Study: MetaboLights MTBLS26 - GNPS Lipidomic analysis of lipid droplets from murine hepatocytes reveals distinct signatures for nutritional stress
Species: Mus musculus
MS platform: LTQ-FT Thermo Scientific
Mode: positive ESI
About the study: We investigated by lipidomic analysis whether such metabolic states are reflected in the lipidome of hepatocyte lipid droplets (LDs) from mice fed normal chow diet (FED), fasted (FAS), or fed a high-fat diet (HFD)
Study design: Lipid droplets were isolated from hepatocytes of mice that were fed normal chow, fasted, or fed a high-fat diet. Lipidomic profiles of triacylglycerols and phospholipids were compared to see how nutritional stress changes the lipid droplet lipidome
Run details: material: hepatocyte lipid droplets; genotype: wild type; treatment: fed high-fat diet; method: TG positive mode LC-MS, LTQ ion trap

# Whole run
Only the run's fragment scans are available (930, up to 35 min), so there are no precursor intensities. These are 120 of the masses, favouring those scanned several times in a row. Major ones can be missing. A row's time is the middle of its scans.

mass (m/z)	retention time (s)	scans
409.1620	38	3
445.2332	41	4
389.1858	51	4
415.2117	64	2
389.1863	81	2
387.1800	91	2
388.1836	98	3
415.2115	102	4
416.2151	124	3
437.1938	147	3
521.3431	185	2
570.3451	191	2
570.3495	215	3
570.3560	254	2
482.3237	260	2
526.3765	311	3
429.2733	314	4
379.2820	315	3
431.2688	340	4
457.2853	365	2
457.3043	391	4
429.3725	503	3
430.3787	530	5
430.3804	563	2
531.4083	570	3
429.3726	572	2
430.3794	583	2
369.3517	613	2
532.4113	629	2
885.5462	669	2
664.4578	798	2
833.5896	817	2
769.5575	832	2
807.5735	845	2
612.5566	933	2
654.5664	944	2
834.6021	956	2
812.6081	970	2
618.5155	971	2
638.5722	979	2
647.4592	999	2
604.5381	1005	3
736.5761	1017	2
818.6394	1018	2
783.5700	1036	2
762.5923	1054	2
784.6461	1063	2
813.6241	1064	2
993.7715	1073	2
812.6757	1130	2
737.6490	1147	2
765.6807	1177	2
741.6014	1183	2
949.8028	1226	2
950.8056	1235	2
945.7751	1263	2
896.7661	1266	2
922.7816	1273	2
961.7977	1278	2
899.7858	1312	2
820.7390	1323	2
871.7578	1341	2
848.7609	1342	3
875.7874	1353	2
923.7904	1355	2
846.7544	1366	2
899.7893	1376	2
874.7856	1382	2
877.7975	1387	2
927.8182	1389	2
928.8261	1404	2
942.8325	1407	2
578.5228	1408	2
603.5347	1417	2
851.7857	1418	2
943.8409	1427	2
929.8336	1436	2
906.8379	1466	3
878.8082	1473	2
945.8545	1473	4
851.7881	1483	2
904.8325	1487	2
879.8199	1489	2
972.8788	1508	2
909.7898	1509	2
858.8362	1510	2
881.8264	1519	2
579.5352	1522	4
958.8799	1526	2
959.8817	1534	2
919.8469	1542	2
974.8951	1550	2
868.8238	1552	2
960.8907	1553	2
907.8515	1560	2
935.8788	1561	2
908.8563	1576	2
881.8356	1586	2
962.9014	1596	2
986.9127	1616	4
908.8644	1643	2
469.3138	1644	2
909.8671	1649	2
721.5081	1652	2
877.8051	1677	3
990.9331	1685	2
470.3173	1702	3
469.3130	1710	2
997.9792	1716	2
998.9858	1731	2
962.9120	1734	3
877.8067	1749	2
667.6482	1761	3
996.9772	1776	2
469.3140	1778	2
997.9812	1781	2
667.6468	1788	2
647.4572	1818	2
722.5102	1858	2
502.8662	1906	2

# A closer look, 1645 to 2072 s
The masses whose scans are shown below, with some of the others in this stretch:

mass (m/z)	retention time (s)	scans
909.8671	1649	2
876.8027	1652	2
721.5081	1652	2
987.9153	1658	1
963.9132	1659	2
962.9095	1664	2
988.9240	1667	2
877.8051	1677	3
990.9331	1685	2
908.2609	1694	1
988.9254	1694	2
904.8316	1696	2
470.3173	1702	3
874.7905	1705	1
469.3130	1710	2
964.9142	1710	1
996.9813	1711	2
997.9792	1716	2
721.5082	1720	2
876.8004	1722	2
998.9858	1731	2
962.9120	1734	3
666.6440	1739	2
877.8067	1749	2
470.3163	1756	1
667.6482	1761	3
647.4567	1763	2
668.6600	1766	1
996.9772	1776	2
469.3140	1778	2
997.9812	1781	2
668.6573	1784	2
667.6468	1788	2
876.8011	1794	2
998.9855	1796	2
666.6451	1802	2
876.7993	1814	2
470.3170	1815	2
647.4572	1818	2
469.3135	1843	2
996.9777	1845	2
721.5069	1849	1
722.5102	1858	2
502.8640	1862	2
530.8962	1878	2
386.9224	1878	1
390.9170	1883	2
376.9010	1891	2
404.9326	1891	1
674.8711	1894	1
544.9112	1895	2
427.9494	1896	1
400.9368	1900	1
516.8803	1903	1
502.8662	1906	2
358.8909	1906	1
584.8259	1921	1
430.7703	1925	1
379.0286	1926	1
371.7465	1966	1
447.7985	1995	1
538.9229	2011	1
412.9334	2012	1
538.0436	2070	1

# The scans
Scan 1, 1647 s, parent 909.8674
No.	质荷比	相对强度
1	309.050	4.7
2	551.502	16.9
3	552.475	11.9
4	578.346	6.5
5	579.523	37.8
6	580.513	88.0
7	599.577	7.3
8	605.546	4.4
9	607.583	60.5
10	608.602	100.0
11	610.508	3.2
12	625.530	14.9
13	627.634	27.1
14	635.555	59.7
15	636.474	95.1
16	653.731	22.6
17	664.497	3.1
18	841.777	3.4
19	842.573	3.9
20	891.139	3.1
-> Tentative composition C57H114NO6+. What was isolated is the M+1 isotope of that ion.

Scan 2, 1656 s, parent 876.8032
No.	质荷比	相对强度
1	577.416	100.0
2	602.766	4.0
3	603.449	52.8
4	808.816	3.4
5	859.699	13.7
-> Tentative composition C55H106NO6+. Much of the strong signal is not assigned to this ion.

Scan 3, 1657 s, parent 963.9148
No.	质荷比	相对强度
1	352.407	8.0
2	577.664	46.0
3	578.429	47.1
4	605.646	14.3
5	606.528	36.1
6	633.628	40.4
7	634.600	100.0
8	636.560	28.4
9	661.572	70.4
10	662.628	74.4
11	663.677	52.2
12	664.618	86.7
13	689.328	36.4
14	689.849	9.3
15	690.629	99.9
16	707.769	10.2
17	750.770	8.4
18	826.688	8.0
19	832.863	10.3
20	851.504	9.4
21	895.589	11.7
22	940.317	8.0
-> Tentative composition C61H120NO6+. What was isolated is the M+1 isotope of that ion.

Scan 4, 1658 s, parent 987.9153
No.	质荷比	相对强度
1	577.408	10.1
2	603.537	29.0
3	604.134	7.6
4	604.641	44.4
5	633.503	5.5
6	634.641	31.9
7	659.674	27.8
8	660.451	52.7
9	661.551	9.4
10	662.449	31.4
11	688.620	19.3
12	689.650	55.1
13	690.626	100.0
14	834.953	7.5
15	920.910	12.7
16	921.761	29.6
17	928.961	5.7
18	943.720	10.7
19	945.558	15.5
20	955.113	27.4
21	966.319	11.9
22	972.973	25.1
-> Tentative composition C63H120NO6+. What was isolated is the M+1 isotope of that ion.

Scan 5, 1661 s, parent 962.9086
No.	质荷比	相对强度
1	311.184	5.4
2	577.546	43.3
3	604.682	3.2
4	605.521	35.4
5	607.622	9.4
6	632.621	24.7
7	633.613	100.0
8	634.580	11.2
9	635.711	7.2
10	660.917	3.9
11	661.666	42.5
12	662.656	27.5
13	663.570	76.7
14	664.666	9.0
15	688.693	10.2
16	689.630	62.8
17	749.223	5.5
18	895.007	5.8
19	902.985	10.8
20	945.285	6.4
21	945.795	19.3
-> Tentative composition C61H120NO6+. Confidence 0.74.
Annotated peaks: 311.184: C17H27O5+; 633.613: C42H81O3+; 634.580: C40H76NO4+; 635.711: C44H91O+; 664.666: C43H86NO3+; 688.693: C46H90NO2+

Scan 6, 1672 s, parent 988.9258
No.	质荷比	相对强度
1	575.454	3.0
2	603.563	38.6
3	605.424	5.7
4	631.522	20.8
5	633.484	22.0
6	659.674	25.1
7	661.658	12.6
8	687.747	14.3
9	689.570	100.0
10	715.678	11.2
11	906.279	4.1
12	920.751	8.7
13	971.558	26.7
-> Tentative composition C63H122NO6+. Much of the strong signal is not assigned to this ion.

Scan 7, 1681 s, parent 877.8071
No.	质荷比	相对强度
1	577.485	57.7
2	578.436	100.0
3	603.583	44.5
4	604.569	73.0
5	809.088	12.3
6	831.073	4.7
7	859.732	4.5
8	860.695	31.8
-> Tentative composition C55H106NO6+. What was isolated is the M+1 isotope of that ion.

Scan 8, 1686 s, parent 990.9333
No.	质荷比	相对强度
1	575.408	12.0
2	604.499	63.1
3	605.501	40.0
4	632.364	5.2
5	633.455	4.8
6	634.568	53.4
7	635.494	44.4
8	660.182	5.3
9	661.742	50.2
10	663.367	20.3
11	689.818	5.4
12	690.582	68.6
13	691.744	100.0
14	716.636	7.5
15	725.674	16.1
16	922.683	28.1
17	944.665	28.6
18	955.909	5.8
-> Tentative composition C63H122NO6+. What was isolated is the M+2 isotope of that ion.

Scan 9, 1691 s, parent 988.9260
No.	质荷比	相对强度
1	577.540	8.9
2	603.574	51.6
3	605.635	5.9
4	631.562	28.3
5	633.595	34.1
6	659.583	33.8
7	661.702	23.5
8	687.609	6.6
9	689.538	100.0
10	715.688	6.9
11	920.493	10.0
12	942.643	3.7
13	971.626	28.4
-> Tentative composition C63H122NO6+.

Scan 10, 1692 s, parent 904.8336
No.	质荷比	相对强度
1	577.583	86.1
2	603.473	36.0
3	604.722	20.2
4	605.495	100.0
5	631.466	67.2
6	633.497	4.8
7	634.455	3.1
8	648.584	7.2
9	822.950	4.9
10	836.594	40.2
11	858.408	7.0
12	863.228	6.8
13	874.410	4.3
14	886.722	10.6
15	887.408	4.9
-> Tentative composition C57H110NO6+. Much of the strong signal is not assigned to this ion.

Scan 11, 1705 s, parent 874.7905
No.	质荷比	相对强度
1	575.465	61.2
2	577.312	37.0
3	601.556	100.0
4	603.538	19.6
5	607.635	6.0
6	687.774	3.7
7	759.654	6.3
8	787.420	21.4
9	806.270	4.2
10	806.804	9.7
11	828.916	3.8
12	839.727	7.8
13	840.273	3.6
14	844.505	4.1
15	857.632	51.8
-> Ion C55H104NO6+, likely [M+NH4]+ of C55H100O6; structure open. Confidence 0.74.
Annotated peaks: 575.465: C36H63O5+; 601.556: C40H73O3+; 603.538: C39H71O4+; 607.635: C41H83O2+; 759.654: C48H87O6+

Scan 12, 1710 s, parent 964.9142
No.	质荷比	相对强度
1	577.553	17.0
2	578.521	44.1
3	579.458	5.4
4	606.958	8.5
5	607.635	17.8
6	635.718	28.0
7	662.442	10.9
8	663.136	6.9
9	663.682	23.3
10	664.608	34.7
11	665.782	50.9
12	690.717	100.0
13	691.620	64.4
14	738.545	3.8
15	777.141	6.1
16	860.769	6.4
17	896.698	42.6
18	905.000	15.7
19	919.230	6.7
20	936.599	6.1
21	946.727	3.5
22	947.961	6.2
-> Tentative composition C61H120NO6+. What was isolated is the M+2 isotope of that ion. Confidence 0.64.

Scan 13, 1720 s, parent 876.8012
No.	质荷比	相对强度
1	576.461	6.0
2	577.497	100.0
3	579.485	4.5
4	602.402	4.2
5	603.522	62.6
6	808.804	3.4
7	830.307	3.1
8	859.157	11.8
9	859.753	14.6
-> Tentative composition C55H106NO6+. Much of the strong signal is not assigned to this ion.

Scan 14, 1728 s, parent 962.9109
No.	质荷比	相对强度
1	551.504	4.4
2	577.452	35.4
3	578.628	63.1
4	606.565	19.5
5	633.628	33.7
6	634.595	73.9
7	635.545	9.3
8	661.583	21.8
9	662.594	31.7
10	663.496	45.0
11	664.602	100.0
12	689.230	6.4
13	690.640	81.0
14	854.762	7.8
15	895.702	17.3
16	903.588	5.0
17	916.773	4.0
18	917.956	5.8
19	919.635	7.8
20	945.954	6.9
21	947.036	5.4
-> Composition C61H120NO6+; not identified further. Confidence 0.93.
Annotated peaks: 551.504: C35H67O4+; 578.628: C39H80NO+; 690.640: C44H84NO4+

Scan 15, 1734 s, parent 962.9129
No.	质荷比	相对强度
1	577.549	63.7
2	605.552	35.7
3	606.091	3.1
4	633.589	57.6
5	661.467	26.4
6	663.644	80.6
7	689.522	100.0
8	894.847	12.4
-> Composition C61H120NO6+; not identified further.

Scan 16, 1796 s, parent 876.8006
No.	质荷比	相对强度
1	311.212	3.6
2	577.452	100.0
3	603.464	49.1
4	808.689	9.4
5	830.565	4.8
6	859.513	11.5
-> Tentative composition C55H106NO6+. This scan alone may not settle the call. Much of the strong signal is not assigned to this ion.

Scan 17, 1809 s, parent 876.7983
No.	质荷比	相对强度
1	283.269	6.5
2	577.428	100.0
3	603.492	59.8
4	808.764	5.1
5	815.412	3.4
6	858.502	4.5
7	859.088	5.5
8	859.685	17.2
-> Tentative composition C55H106NO6+. This scan alone may not settle the call. Much of the strong signal is not assigned to this ion.

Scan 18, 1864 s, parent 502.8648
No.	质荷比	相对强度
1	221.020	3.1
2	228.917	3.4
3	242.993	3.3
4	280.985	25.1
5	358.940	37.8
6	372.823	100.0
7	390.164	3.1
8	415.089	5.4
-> Likely inorganic or metal-containing ion. Confidence 0.65.

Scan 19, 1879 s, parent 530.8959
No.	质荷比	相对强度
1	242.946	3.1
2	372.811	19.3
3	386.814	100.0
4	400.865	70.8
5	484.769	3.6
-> Likely inorganic or metal-containing ion. Confidence 0.80.

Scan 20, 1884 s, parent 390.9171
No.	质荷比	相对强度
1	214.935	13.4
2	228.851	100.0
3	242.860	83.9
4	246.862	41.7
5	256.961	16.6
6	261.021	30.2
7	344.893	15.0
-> Likely inorganic or metal-containing ion. Confidence 0.65.

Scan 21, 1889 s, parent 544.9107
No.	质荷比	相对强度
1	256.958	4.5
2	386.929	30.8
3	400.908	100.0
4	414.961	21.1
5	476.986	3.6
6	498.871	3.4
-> Likely inorganic or metal-containing ion. Confidence 0.65.

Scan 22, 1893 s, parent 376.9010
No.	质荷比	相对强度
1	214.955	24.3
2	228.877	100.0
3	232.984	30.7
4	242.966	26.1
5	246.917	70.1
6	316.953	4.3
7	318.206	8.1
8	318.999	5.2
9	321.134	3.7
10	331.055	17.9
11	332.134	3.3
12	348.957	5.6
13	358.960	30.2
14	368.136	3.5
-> Likely inorganic or metal-containing ion. Confidence 0.65.

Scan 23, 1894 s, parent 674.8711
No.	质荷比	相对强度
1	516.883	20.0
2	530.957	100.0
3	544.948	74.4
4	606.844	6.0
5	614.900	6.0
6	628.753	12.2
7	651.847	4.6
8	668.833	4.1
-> Likely inorganic or metal-containing ion. Confidence 0.65.

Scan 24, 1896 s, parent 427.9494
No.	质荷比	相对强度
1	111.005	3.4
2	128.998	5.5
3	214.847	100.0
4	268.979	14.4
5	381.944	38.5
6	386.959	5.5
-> Likely inorganic or metal-containing ion. Confidence 0.65.

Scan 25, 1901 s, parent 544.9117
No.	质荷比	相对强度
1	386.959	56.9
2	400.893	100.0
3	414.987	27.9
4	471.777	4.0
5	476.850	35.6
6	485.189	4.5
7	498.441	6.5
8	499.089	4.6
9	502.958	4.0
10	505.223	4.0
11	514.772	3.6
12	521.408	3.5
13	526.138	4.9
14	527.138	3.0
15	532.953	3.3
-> Likely inorganic or metal-containing ion. Confidence 0.65.

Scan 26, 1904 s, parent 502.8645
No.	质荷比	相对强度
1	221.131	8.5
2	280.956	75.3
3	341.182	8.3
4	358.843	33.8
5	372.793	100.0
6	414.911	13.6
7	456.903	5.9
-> Likely inorganic or metal-containing ion. Confidence 0.65.

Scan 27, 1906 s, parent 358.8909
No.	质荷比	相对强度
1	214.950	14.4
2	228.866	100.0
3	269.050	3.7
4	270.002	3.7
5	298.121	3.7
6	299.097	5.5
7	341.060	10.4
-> Likely inorganic or metal-containing ion. Confidence 0.65.

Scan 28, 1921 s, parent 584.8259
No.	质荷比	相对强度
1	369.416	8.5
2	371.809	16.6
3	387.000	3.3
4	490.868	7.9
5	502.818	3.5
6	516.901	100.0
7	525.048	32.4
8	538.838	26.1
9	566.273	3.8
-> Likely inorganic or metal-containing ion. Confidence 0.65.

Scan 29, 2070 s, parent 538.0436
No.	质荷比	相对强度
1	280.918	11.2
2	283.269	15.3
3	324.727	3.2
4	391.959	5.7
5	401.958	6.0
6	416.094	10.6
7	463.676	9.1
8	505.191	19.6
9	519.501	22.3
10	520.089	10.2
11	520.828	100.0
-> Likely inorganic or metal-containing ion. Confidence 0.65.

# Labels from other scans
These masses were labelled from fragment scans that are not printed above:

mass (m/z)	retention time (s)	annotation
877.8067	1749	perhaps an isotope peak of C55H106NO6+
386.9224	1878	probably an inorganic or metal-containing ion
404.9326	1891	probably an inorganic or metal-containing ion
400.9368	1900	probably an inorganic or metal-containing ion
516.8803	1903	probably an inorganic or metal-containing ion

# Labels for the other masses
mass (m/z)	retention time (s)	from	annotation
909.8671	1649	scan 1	perhaps an isotope peak of C57H114NO6+
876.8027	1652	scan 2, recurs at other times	tentatively C55H106NO6+ (the spectrum may be mixed) (perhaps background, or a peak's tail)
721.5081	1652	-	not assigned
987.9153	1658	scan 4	perhaps an isotope peak of C63H120NO6+
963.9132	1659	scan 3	perhaps an isotope peak of C61H120NO6+
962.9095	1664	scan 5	tentatively C61H120NO6+
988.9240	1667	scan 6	tentatively C63H122NO6+ (the spectrum may be mixed)
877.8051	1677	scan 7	perhaps an isotope peak of C55H106NO6+
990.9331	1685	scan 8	perhaps an isotope peak of C63H122NO6+
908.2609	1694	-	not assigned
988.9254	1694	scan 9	tentatively C63H122NO6+
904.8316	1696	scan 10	tentatively C57H110NO6+ (the spectrum may be mixed)
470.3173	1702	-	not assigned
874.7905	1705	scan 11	probably C55H100O6 [M+NH4]+
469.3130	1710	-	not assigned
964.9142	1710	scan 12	perhaps an isotope peak of C61H120NO6+
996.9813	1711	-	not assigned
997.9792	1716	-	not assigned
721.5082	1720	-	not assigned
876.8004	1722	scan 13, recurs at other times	tentatively C55H106NO6+ (the spectrum may be mixed) (perhaps background, or a peak's tail)
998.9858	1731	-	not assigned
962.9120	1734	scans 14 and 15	C61H120NO6+
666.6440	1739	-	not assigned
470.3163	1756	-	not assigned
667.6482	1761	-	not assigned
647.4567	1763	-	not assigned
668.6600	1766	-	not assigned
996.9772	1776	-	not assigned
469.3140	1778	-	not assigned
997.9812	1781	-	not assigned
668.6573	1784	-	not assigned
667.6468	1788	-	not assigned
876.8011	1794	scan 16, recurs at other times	tentatively C55H106NO6+ (the spectrum may be mixed) (perhaps background, or a peak's tail)
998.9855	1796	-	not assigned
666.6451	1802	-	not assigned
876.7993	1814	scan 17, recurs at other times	tentatively C55H106NO6+ (the spectrum may be mixed) (perhaps background, or a peak's tail)
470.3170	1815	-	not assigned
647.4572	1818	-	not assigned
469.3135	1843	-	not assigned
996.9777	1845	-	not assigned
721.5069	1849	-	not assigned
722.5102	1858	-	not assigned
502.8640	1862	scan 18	probably an inorganic or metal-containing ion
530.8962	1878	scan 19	probably an inorganic or metal-containing ion
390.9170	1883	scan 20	probably an inorganic or metal-containing ion
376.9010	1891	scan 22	probably an inorganic or metal-containing ion
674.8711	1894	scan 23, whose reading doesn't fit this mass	not assigned
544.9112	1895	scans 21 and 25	probably an inorganic or metal-containing ion
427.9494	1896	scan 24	probably an inorganic or metal-containing ion
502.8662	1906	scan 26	probably an inorganic or metal-containing ion
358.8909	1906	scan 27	probably an inorganic or metal-containing ion
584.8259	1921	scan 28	probably an inorganic or metal-containing ion
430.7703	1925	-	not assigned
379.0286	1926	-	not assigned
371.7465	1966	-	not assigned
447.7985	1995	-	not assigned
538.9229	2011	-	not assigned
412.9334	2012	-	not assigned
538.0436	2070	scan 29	probably an inorganic or metal-containing ion